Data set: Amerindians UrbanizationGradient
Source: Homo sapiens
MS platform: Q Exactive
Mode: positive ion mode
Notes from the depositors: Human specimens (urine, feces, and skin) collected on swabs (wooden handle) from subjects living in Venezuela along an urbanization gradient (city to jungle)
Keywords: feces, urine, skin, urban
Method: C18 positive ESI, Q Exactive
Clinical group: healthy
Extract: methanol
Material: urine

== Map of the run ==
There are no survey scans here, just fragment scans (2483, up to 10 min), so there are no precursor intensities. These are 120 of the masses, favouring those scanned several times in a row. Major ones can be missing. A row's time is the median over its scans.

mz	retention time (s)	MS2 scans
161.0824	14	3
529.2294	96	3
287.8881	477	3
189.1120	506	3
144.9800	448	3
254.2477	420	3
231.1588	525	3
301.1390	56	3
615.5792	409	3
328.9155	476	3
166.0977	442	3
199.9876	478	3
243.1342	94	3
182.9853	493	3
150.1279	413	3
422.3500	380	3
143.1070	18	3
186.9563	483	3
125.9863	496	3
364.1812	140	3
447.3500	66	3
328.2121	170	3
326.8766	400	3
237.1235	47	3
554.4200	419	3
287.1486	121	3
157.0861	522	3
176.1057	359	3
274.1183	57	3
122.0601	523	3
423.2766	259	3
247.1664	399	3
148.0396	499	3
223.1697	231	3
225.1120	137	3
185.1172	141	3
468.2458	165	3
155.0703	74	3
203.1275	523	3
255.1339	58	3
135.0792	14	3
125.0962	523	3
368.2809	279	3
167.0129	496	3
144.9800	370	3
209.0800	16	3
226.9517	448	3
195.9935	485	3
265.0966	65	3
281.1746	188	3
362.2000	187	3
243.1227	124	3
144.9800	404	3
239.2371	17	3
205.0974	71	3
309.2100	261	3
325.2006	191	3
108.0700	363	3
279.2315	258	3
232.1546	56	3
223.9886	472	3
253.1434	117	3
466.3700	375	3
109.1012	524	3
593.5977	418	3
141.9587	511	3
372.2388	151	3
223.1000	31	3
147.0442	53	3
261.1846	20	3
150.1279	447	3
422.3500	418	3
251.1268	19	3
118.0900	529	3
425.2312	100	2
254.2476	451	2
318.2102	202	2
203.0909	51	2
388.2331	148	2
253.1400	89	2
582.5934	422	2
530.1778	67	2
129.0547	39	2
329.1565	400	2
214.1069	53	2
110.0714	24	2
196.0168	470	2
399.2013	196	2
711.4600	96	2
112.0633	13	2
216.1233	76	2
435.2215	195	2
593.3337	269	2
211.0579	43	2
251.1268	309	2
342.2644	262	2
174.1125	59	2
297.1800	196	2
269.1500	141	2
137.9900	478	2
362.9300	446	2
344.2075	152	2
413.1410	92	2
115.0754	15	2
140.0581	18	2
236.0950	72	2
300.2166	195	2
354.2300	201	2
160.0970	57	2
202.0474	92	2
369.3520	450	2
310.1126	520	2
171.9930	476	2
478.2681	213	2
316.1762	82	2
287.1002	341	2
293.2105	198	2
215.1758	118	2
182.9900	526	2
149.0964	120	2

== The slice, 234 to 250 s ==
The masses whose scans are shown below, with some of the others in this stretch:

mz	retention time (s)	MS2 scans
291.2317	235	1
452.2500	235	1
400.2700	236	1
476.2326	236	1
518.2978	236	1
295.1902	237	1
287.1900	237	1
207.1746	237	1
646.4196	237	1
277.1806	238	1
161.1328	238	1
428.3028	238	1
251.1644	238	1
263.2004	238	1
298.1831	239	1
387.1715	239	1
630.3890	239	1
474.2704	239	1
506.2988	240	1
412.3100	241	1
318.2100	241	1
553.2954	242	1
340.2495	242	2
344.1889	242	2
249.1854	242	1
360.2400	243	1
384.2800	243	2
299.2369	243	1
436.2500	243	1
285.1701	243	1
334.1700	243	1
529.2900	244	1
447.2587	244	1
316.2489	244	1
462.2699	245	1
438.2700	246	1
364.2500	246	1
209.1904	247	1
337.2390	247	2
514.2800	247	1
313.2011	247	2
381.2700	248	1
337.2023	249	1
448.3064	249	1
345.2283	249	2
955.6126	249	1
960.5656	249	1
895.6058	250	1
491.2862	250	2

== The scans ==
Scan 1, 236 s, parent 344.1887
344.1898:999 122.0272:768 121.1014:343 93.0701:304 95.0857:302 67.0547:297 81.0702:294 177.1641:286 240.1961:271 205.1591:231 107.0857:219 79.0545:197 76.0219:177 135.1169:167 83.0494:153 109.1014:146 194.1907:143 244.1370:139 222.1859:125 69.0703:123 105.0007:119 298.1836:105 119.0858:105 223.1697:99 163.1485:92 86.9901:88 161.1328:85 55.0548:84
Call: Composition C17H30NO4S+; not identified further. Estimated probability 0.93.
Annotated peaks: 55.0548 C4H7+; 67.0547 C5H7+; 69.0703 C5H9+; 76.0219 C2H6NS+; 79.0545 C6H7+; 81.0702 C6H9+; 83.0494 C5H7O+; 86.9901 C3H3OS+; 93.0701 C7H9+; 95.0857 C7H11+; 105.0007 C3H5O2S+; 107.0857 C8H11+; 109.1014 C8H13+; 119.0858 C9H11+; 122.0272 C3H8NO2S+; 135.1169 C10H15+; 161.1328 C12H17+; 163.1485 C12H19+; 177.1641 C13H21+; 194.1907 C13H24N+; 205.1591 C14H21O+; 222.1859 C14H24NO+; 223.1697 C14H23O2+; 240.1961 C14H26NO2+; 244.1370 C12H22NO2S+; 298.1836 C16H28NO2S+ (loss of CH2O2); 344.1898 C17H30NO4S+ precursor

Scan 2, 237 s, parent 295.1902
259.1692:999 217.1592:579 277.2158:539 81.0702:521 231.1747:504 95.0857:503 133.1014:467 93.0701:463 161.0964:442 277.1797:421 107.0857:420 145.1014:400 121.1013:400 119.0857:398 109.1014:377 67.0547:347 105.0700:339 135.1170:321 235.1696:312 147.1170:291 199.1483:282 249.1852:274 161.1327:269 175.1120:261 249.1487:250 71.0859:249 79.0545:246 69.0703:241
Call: Composition C17H27O4+; not identified further. Estimated probability 0.96.
Annotated peaks: 67.0547 C5H7+; 69.0703 C5H9+; 71.0859 C5H11+; 79.0545 C6H7+; 81.0702 C6H9+; 93.0701 C7H9+; 95.0857 C7H11+; 105.0700 C8H9+; 107.0857 C8H11+; 109.1014 C8H13+; 119.0857 C9H11+; 135.1170 C10H15+; 145.1014 C11H13+; 147.1170 C11H15+; 161.0964 C11H13O+; 161.1327 C12H17+; 175.1120 C12H15O+; 199.1483 C15H19+; 217.1592 C15H21O+ (loss of C2H6O3); 231.1747 C16H23O+ (loss of CH2O2 + H2O); 235.1696 C15H23O2+ (loss of C2H4O2); 249.1487 C15H21O3+ (loss of C2H6O); 249.1852 C16H25O2+ (loss of CH2O2); 259.1692 C17H23O2+ (loss of 2 H2O); 277.1797 C17H25O3+ (loss of H2O)

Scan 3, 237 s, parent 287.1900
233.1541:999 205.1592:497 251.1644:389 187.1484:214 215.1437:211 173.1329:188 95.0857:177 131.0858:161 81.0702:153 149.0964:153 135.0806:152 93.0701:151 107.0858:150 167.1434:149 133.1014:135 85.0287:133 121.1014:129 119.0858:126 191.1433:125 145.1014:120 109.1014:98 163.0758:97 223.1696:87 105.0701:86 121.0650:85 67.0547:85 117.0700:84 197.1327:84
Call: Small ions: 109.1014 C8H13+, 107.0858 C8H11+, 95.0857 C7H11+, 93.0701 C7H9+, 85.0287 C4H5O2+, 81.0702 C6H9+, 67.0547 C5H7+.

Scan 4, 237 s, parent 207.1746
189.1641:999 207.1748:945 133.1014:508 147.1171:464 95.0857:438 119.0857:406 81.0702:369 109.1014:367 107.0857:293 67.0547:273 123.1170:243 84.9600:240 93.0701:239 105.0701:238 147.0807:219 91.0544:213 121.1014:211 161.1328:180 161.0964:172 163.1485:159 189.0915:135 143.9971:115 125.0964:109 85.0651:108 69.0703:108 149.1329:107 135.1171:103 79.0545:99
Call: Level 3: related to the [M+H]+ ion of b-Caryophyllene oxide, C=C1CCC2OC2(C)CCC2C1CC2(C)C, with -CH2 (-14.0157 Da). Ion C14H23O+, neutral C14H22O. Reads as one CH2 fewer (demethylated form or lower homolog). The scaffold is a hypothesis.
Annotated peaks: 67.0547 C5H7+; 69.0703 C5H9+; 79.0545 C6H7+; 81.0702 C6H9+; 85.0651 C5H9O+; 91.0544 C7H7+; 93.0701 C7H9+; 95.0857 C7H11+; 105.0701 C8H9+; 107.0857 C8H11+; 109.1014 C8H13+ (loss of C6H10O); 119.0857 C9H11+ (loss of C5H12O); 123.1170 C9H15+ (loss of C5H8O); 125.0964 C8H13O+ (loss of C6H10); 135.1171 C10H15+ (loss of C4H8O); 147.1171 C11H15+ (loss of C3H8O); 149.1329 C11H17+ (loss of C3H6O); 161.1328 C12H17+ (loss of C2H6O); 163.1485 C12H19+ (loss of C2H4O); 189.1641 C14H21+ (loss of H2O); 207.1748 C14H23O+ precursor

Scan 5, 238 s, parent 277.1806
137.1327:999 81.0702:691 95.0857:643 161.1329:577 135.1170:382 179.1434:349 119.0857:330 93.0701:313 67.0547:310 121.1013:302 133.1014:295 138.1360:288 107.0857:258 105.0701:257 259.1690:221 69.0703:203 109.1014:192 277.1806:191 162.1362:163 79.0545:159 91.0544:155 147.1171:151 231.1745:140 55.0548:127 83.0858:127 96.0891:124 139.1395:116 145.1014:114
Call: Tentative composition C17H25O3+. Estimated probability 0.77.
Annotated peaks: 55.0548 C4H7+; 67.0547 C5H7+; 69.0703 C5H9+; 79.0545 C6H7+; 81.0702 C6H9+; 83.0858 C6H11+; 91.0544 C7H7+; 93.0701 C7H9+; 95.0857 C7H11+; 105.0701 C8H9+; 107.0857 C8H11+; 109.1014 C8H13+; 119.0857 C9H11+; 135.1170 C10H15+; 137.1327 C10H17+; 145.1014 C11H13+; 147.1171 C11H15+; 161.1329 C12H17+; 179.1434 C12H19O+ (loss of C5H6O2); 231.1745 C16H23O+ (loss of CH2O2); 259.1690 C17H23O2+ (loss of H2O); 277.1806 C17H25O3+ precursor

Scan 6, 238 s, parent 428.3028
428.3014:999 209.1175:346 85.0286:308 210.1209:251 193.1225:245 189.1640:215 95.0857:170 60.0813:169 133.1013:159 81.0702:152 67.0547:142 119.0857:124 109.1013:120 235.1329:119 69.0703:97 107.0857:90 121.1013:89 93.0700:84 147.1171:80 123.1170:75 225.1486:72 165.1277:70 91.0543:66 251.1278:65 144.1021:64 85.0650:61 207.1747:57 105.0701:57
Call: Level 3: CAR 16:2;O2 | C23H41NO6 | [M+H]+.
Annotated peaks: 60.0813 C3H10N+; 67.0547 C5H7+; 69.0703 C5H9+; 81.0702 C6H9+; 85.0286 C4H5O2+; 85.0650 C5H9O+; 91.0543 C7H7+; 93.0700 C7H9+; 95.0857 C7H11+; 105.0701 C8H9+; 107.0857 C8H11+; 109.1013 C8H13+; 119.0857 C9H11+; 123.1170 C9H15+; 144.1021 C7H14NO2+; 147.1171 C11H15+; 165.1277 C11H17O+; 189.1640 C14H21+; 193.1225 C12H17O2+; 207.1747 C14H23O+; 209.1175 C12H17O3+; 225.1486 C13H21O3+; 235.1329 C14H19O3+; 428.3014 C23H42NO6+ precursor

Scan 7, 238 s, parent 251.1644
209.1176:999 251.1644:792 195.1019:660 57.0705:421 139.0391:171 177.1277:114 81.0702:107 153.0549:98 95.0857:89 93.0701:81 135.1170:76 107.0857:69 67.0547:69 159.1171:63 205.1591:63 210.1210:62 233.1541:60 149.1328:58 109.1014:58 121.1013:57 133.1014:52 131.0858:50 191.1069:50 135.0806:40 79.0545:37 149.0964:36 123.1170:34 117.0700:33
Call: Composition C15H23O3+; not identified further. Estimated probability 1.00.
Annotated peaks: 57.0705 C4H9+; 67.0547 C5H7+; 81.0702 C6H9+; 93.0701 C7H9+; 95.0857 C7H11+; 107.0857 C8H11+; 109.1014 C8H13+; 131.0858 C10H11+; 135.0806 C9H11O+; 135.1170 C10H15+; 139.0391 C7H7O3+; 149.1328 C11H17+; 153.0549 C8H9O3+ (loss of C7H14); 159.1171 C12H15+ (loss of C3H8O3); 177.1277 C12H17O+ (loss of C3H6O2); 191.1069 C12H15O2+ (loss of C3H8O); 195.1019 C11H15O3+ (loss of C4H8); 205.1591 C14H21O+ (loss of CH2O2); 209.1176 C12H17O3+ (loss of C3H6); 233.1541 C15H21O2+ (loss of H2O); 251.1644 C15H23O3+ precursor

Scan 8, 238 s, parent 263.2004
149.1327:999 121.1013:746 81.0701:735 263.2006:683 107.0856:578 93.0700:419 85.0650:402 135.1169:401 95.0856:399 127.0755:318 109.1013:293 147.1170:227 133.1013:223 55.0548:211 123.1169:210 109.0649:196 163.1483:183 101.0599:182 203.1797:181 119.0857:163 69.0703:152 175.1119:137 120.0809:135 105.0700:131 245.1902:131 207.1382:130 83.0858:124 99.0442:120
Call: Precursor ion composition C17H27O2+; no structure assigned.
Annotated peaks: 55.0548 C4H7+; 69.0703 C5H9+; 81.0701 C6H9+; 83.0858 C6H11+; 85.0650 C5H9O+; 93.0700 C7H9+; 95.0856 C7H11+; 99.0442 C5H7O2+; 101.0599 C5H9O2+; 105.0700 C8H9+; 107.0856 C8H11+; 109.0649 C7H9O+; 109.1013 C8H13+; 119.0857 C9H11+; 123.1169 C9H15+; 127.0755 C7H11O2+; 135.1169 C10H15+; 147.1170 C11H15+; 149.1327 C11H17+; 163.1483 C12H19+; 175.1119 C12H15O+ (loss of C5H12O); 203.1797 C15H23+ (loss of C2H4O2); 207.1382 C13H19O2+ (loss of C4H8); 245.1902 C17H25O+ (loss of H2O); 263.2006 C17H27O2+ precursor

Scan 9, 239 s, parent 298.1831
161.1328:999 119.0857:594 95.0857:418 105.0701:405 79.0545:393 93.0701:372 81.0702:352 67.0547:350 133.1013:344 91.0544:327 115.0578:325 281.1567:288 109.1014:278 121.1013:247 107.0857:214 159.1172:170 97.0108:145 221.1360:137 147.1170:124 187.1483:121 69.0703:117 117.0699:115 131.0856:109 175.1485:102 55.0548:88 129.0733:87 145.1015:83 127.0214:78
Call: Level 4: C16H28NO2S+.
Annotated peaks: 55.0548 C4H7+; 67.0547 C5H7+; 69.0703 C5H9+; 79.0545 C6H7+; 81.0702 C6H9+; 91.0544 C7H7+; 93.0701 C7H9+; 95.0857 C7H11+; 97.0108 C5H5S+; 105.0701 C8H9+; 107.0857 C8H11+; 109.1014 C8H13+; 115.0578 C6H11S+; 117.0699 C9H9+; 119.0857 C9H11+; 127.0214 C6H7OS+; 129.0733 C7H13S+; 131.0856 C10H11+; 145.1015 C11H13+; 147.1170 C11H15+; 159.1172 C12H15+; 161.1328 C12H17+; 175.1485 C13H19+; 187.1483 C14H19+; 281.1567 C16H25O2S+ (loss of NH3)

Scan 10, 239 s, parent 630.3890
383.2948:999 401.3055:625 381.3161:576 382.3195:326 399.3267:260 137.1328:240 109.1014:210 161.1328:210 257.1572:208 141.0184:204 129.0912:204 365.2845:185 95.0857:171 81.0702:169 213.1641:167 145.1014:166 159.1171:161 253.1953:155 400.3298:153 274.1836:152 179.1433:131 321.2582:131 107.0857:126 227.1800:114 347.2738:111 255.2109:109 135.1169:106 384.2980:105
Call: Small ions: 161.1328 C12H17+, 159.1171 C12H15+, 145.1014 C11H13+, 137.1328 C10H17+, 135.1169 C10H15+, 109.1014 C8H13+, 107.0857 C8H11+, 95.0857 C7H11+, 81.0702 C6H9+.

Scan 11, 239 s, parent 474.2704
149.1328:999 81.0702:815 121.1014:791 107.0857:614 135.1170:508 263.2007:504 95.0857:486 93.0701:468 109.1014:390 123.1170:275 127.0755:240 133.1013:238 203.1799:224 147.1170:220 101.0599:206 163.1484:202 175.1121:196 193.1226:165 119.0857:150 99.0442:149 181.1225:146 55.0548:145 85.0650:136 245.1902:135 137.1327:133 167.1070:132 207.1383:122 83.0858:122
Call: Ion C23H40NO9+, likely [M+NH4]+ of C23H36O9; structure open. Estimated probability 0.95.
Annotated peaks: 55.0548 C4H7+; 81.0702 C6H9+; 83.0858 C6H11+; 85.0650 C5H9O+; 93.0701 C7H9+; 95.0857 C7H11+; 99.0442 C5H7O2+; 101.0599 C5H9O2+; 107.0857 C8H11+; 109.1014 C8H13+; 119.0857 C9H11+; 123.1170 C9H15+; 127.0755 C7H11O2+; 135.1170 C10H15+; 137.1327 C10H17+; 147.1170 C11H15+; 149.1328 C11H17+; 163.1484 C12H19+; 167.1070 C10H15O2+; 175.1121 C12H15O+; 181.1225 C11H17O2+; 193.1226 C12H17O2+; 203.1799 C15H23+; 207.1383 C13H19O2+; 245.1902 C17H25O+; 263.2007 C17H27O2+

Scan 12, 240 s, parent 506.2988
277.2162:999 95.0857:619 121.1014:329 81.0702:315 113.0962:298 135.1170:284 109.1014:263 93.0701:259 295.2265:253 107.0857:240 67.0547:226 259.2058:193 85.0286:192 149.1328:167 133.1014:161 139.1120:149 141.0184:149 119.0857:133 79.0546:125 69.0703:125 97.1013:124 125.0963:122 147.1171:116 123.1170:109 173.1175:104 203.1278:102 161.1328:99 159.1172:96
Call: Ion C24H44NO10+, likely [M+NH4]+ of C24H40O10; structure open. Estimated probability 0.95.
Annotated peaks: 67.0547 C5H7+; 69.0703 C5H9+; 79.0546 C6H7+; 81.0702 C6H9+; 85.0286 C4H5O2+; 93.0701 C7H9+; 95.0857 C7H11+; 97.1013 C7H13+; 107.0857 C8H11+; 109.1014 C8H13+; 113.0962 C7H13O+; 119.0857 C9H11+; 123.1170 C9H15+; 125.0963 C8H13O+; 135.1170 C10H15+; 139.1120 C9H15O+; 141.0184 C6H5O4+; 147.1171 C11H15+; 149.1328 C11H17+; 159.1172 C12H15+; 161.1328 C12H17+; 173.1175 C9H17O3+; 203.1278 C10H19O4+; 259.2058 C18H27O+; 277.2162 C18H29O2+; 295.2265 C18H31O3+

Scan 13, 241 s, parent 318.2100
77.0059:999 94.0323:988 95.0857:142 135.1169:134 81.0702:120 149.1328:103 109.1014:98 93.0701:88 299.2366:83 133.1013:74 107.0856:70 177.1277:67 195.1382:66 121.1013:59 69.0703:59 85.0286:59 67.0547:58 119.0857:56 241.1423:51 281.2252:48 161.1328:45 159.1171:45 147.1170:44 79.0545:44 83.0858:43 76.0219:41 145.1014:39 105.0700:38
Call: Composition C16H32NO3S+; not identified further. Estimated probability 0.96.
Annotated peaks: 67.0547 C5H7+; 69.0703 C5H9+; 76.0219 C2H6NS+; 77.0059 C2H5OS+; 79.0545 C6H7+; 81.0702 C6H9+; 83.0858 C6H11+; 85.0286 C4H5O2+; 93.0701 C7H9+; 94.0323 C2H8NOS+; 95.0857 C7H11+; 107.0856 C8H11+; 109.1014 C8H13+; 119.0857 C9H11+; 135.1169 C10H15+; 147.1170 C11H15+; 149.1328 C11H17+; 159.1171 C12H15+; 161.1328 C12H17+; 195.1382 C12H19O2+

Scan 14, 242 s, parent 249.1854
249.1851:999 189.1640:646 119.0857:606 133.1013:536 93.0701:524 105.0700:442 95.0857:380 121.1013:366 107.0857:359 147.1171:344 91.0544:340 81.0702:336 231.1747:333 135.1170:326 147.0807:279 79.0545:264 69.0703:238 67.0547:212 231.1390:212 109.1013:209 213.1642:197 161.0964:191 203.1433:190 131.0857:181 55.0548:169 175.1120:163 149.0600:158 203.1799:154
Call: Composition C16H25O2+; not identified further. Estimated probability 1.00.
Annotated peaks: 55.0548 C4H7+; 67.0547 C5H7+; 69.0703 C5H9+; 79.0545 C6H7+; 81.0702 C6H9+; 91.0544 C7H7+; 93.0701 C7H9+; 95.0857 C7H11+; 105.0700 C8H9+; 107.0857 C8H11+; 109.1013 C8H13+; 119.0857 C9H11+; 131.0857 C10H11+; 135.1170 C10H15+; 147.0807 C10H11O+; 147.1171 C11H15+; 149.0600 C9H9O2+; 161.0964 C11H13O+ (loss of C5H12O); 175.1120 C12H15O+ (loss of C4H10O); 189.1640 C14H21+ (loss of C2H4O2); 203.1433 C14H19O+ (loss of C2H6O); 203.1799 C15H23+ (loss of CH2O2); 213.1642 C16H21+ (loss of 2 H2O); 231.1747 C16H23O+ (loss of H2O); 249.1851 C16H25O2+ precursor

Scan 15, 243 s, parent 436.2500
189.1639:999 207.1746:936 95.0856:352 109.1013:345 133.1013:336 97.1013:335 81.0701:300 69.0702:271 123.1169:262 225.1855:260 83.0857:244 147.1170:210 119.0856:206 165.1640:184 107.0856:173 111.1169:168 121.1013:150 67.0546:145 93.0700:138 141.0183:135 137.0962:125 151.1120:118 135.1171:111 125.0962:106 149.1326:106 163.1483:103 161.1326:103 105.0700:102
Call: Small ions: 165.1640 C12H21+, 163.1483 C12H19+, 161.1326 C12H17+, 149.1326 C11H17+, 147.1170 C11H15+, 135.1171 C10H15+, 123.1169 C9H15+, 119.0856 C9H11+, 111.1169 C8H15+, 109.1013 C8H13+, 107.0856 C8H11+, 105.0700 C8H9+, 97.1013 C7H13+, 95.0856 C7H11+, 93.0700 C7H9+, 83.0857 C6H11+, 81.0701 C6H9+, 69.0702 C5H9+, 67.0546 C5H7+. Formula candidates: C27H34NO4+, score 0.25.

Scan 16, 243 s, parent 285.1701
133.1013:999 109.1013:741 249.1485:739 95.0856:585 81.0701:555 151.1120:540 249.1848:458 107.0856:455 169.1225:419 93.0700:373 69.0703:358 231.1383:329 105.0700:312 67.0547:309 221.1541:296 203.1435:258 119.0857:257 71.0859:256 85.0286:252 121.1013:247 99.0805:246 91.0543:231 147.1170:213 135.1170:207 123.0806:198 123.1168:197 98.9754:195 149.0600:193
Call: Tentative composition C15H25O5+. Estimated probability 0.59.
Annotated peaks: 67.0547 C5H7+; 69.0703 C5H9+; 71.0859 C5H11+; 81.0701 C6H9+; 85.0286 C4H5O2+; 91.0543 C7H7+; 93.0700 C7H9+; 95.0856 C7H11+; 99.0805 C6H11O+; 105.0700 C8H9+; 107.0856 C8H11+; 109.1013 C8H13+; 119.0857 C9H11+; 123.0806 C8H11O+; 123.1168 C9H15+; 135.1170 C10H15+; 147.1170 C11H15+; 149.0600 C9H9O2+; 151.1120 C10H15O+; 169.1225 C10H17O2+; 203.1435 C14H19O+; 221.1541 C14H21O2+ (loss of CH2O2 + H2O); 231.1383 C15H19O2+ (loss of 3 H2O); 249.1485 C15H21O3+ (loss of 2 H2O)

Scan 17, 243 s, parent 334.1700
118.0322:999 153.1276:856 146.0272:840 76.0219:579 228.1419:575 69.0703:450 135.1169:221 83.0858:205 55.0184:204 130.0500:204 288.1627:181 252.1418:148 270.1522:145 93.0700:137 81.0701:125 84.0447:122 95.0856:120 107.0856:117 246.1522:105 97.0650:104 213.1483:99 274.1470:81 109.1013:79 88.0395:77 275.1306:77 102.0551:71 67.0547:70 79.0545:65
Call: Ion C15H28NO5S+, likely [M+H]+ of C15H27NO5S; structure open. Estimated probability 0.99.
Ranked candidates for C15H27NO5S [M+H]+: 0.11 CCCCCCCC(CC(=O)O)SCC(NC(C)=O)C(=O)O (in silico); 0.04 CCCCCCCC(O)CC(=O)SCC(NC(C)=O)C(=O)O (in silico); 0.85 none of these
Annotated peaks: 55.0184 C3H3O+; 67.0547 C5H7+; 69.0703 C5H9+; 76.0219 C2H6NS+; 79.0545 C6H7+; 81.0701 C6H9+; 83.0858 C6H11+; 84.0447 C4H6NO+; 88.0395 C3H6NO2+; 93.0700 C7H9+; 95.0856 C7H11+; 97.0650 C6H9O+; 102.0551 C4H8NO2+; 107.0856 C8H11+; 109.1013 C8H13+; 118.0322 C4H8NOS+; 130.0500 C5H8NO3+; 135.1169 C10H15+; 146.0272 C5H8NO2S+; 153.1276 C10H17O+; 213.1483 C12H21O3+; 228.1419 C12H22NOS+; 246.1522 C12H24NO2S+ (loss of C3H4O3); 252.1418 C14H22NOS+; 270.1522 C14H24NO2S+ (loss of CH2O2 + H2O); 274.1470 C13H24NO3S+ (loss of C2H4O2); 275.1306 C13H23O4S+ (loss of C2H5NO); 288.1627 C14H26NO3S+ (loss of CH2O2)

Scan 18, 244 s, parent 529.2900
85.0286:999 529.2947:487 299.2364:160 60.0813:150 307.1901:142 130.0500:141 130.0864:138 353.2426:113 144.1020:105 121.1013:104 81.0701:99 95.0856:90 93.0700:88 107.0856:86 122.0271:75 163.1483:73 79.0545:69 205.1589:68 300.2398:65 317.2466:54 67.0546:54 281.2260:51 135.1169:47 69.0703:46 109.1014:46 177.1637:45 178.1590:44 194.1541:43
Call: Small ions: 163.1483 C12H19+, 130.0500 C5H8NO3+, 107.0856 C8H11+, 95.0856 C7H11+, 93.0700 C7H9+, 85.0286 C4H5O2+, 81.0701 C6H9+, 79.0545 C6H7+, 67.0546 C5H7+, 60.0813 C3H10N+. Often a marker: 85.0286 (the acylcarnitine marker); isomers are possible. Formula candidates: C29H41N2O7+, score 0.10.

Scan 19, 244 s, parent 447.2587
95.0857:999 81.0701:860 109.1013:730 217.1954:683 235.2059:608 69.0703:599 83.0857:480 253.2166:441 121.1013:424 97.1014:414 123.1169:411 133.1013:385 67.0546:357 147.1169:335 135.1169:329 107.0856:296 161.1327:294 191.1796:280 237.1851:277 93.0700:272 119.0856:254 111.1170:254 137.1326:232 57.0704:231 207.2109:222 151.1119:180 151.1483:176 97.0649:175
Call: Tentative composition C22H39O9+. Estimated probability 0.86.
Annotated peaks: 57.0704 C4H9+; 67.0546 C5H7+; 69.0703 C5H9+; 81.0701 C6H9+; 83.0857 C6H11+; 93.0700 C7H9+; 95.0857 C7H11+; 97.0649 C6H9O+; 97.1014 C7H13+; 107.0856 C8H11+; 109.1013 C8H13+; 111.1170 C8H15+; 119.0856 C9H11+; 123.1169 C9H15+; 135.1169 C10H15+; 137.1326 C10H17+; 147.1169 C11H15+; 151.1119 C10H15O+; 151.1483 C11H19+; 161.1327 C12H17+; 191.1796 C14H23+; 207.2109 C15H27+; 217.1954 C16H25+; 235.2059 C16H27O+; 237.1851 C15H25O2+; 253.2166 C16H29O2+

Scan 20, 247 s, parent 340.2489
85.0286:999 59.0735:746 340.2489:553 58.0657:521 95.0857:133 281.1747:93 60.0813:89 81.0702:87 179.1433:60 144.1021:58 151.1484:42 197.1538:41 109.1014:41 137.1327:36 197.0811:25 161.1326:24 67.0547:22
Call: Level 3: CAR 12:2 | C19H33NO4 | [M+H]+.
Annotated peaks: 58.0657 C3H8N+; 60.0813 C3H10N+; 81.0702 C6H9+; 85.0286 C4H5O2+; 95.0857 C7H11+; 109.1014 C8H13+; 144.1021 C7H14NO2+; 151.1484 C11H19+; 179.1433 C12H19O+; 197.1538 C12H21O2+; 281.1747 C16H25O4+ (loss of C3H9N); 340.2489 C19H34NO4+ precursor

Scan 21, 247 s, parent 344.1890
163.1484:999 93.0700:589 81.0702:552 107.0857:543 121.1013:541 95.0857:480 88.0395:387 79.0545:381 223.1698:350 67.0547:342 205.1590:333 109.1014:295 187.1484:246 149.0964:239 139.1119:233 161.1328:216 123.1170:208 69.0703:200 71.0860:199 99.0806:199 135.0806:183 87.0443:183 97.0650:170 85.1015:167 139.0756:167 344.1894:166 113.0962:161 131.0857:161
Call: Ion C17H30NO4S+, likely [M+H]+ of C17H29NO4S; structure open. Estimated probability 0.72.
Annotated peaks: 67.0547 C5H7+; 69.0703 C5H9+; 71.0860 C5H11+; 79.0545 C6H7+; 81.0702 C6H9+; 85.1015 C6H13+; 87.0443 C4H7O2+; 88.0395 C3H6NO2+; 93.0700 C7H9+; 95.0857 C7H11+; 97.0650 C6H9O+; 99.0806 C6H11O+; 107.0857 C8H11+; 109.1014 C8H13+; 113.0962 C7H13O+; 123.1170 C9H15+; 131.0857 C10H11+; 135.0806 C9H11O+; 139.0756 C8H11O2+; 139.1119 C9H15O+; 149.0964 C10H13O+; 161.1328 C12H17+; 163.1484 C12H19+; 187.1484 C14H19+; 205.1590 C14H21O+; 223.1698 C14H23O2+; 344.1894 C17H30NO4S+ precursor

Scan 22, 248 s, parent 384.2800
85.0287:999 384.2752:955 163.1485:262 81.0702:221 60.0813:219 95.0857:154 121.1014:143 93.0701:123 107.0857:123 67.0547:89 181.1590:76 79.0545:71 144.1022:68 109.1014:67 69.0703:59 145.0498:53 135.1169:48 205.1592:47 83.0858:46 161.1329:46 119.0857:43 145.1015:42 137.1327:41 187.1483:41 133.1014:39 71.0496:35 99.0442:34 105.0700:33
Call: Small ions: 163.1485 C12H19+, 109.1014 C8H13+, 107.0857 C8H11+, 95.0857 C7H11+, 93.0701 C7H9+, 85.0287 C4H5O2+, 81.0702 C6H9+, 79.0545 C6H7+, 69.0703 C5H9+, 67.0547 C5H7+, 60.0813 C3H10N+. Often a marker: 85.0287 (the acylcarnitine marker); isomers are possible.

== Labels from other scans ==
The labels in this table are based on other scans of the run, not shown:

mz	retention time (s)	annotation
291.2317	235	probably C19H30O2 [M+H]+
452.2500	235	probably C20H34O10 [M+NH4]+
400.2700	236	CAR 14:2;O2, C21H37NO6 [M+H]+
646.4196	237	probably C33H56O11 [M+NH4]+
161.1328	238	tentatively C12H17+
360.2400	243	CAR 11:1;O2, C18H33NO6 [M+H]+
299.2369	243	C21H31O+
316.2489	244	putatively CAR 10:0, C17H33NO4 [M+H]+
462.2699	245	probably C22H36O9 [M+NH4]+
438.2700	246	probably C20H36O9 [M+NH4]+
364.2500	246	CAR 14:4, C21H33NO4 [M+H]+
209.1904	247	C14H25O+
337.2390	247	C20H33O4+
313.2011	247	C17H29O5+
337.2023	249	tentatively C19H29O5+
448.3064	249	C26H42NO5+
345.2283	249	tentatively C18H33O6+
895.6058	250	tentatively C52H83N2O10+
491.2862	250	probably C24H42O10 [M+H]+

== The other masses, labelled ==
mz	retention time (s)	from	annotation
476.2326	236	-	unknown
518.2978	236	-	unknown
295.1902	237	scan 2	C17H27O4+
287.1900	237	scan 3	unknown
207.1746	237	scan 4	probably C14H22O [M+H]+
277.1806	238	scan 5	tentatively C17H25O3+
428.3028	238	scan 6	CAR 16:2;O2, C23H41NO6 [M+H]+
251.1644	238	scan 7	C15H23O3+
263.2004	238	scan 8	C17H27O2+
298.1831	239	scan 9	C16H28NO2S+
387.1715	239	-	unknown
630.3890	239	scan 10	unknown
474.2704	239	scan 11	probably C23H36O9 [M+NH4]+
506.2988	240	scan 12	probably C24H40O10 [M+NH4]+
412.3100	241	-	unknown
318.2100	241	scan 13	C16H32NO3S+
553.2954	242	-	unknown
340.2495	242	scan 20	CAR 12:2, C19H33NO4 [M+H]+
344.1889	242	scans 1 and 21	probably C17H29NO4S [M+H]+
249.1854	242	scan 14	C16H25O2+
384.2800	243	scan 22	unknown
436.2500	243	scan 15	unknown
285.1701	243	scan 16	tentatively C15H25O5+
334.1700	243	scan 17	probably C15H27NO5S [M+H]+
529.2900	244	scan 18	unknown
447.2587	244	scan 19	tentatively C22H39O9+
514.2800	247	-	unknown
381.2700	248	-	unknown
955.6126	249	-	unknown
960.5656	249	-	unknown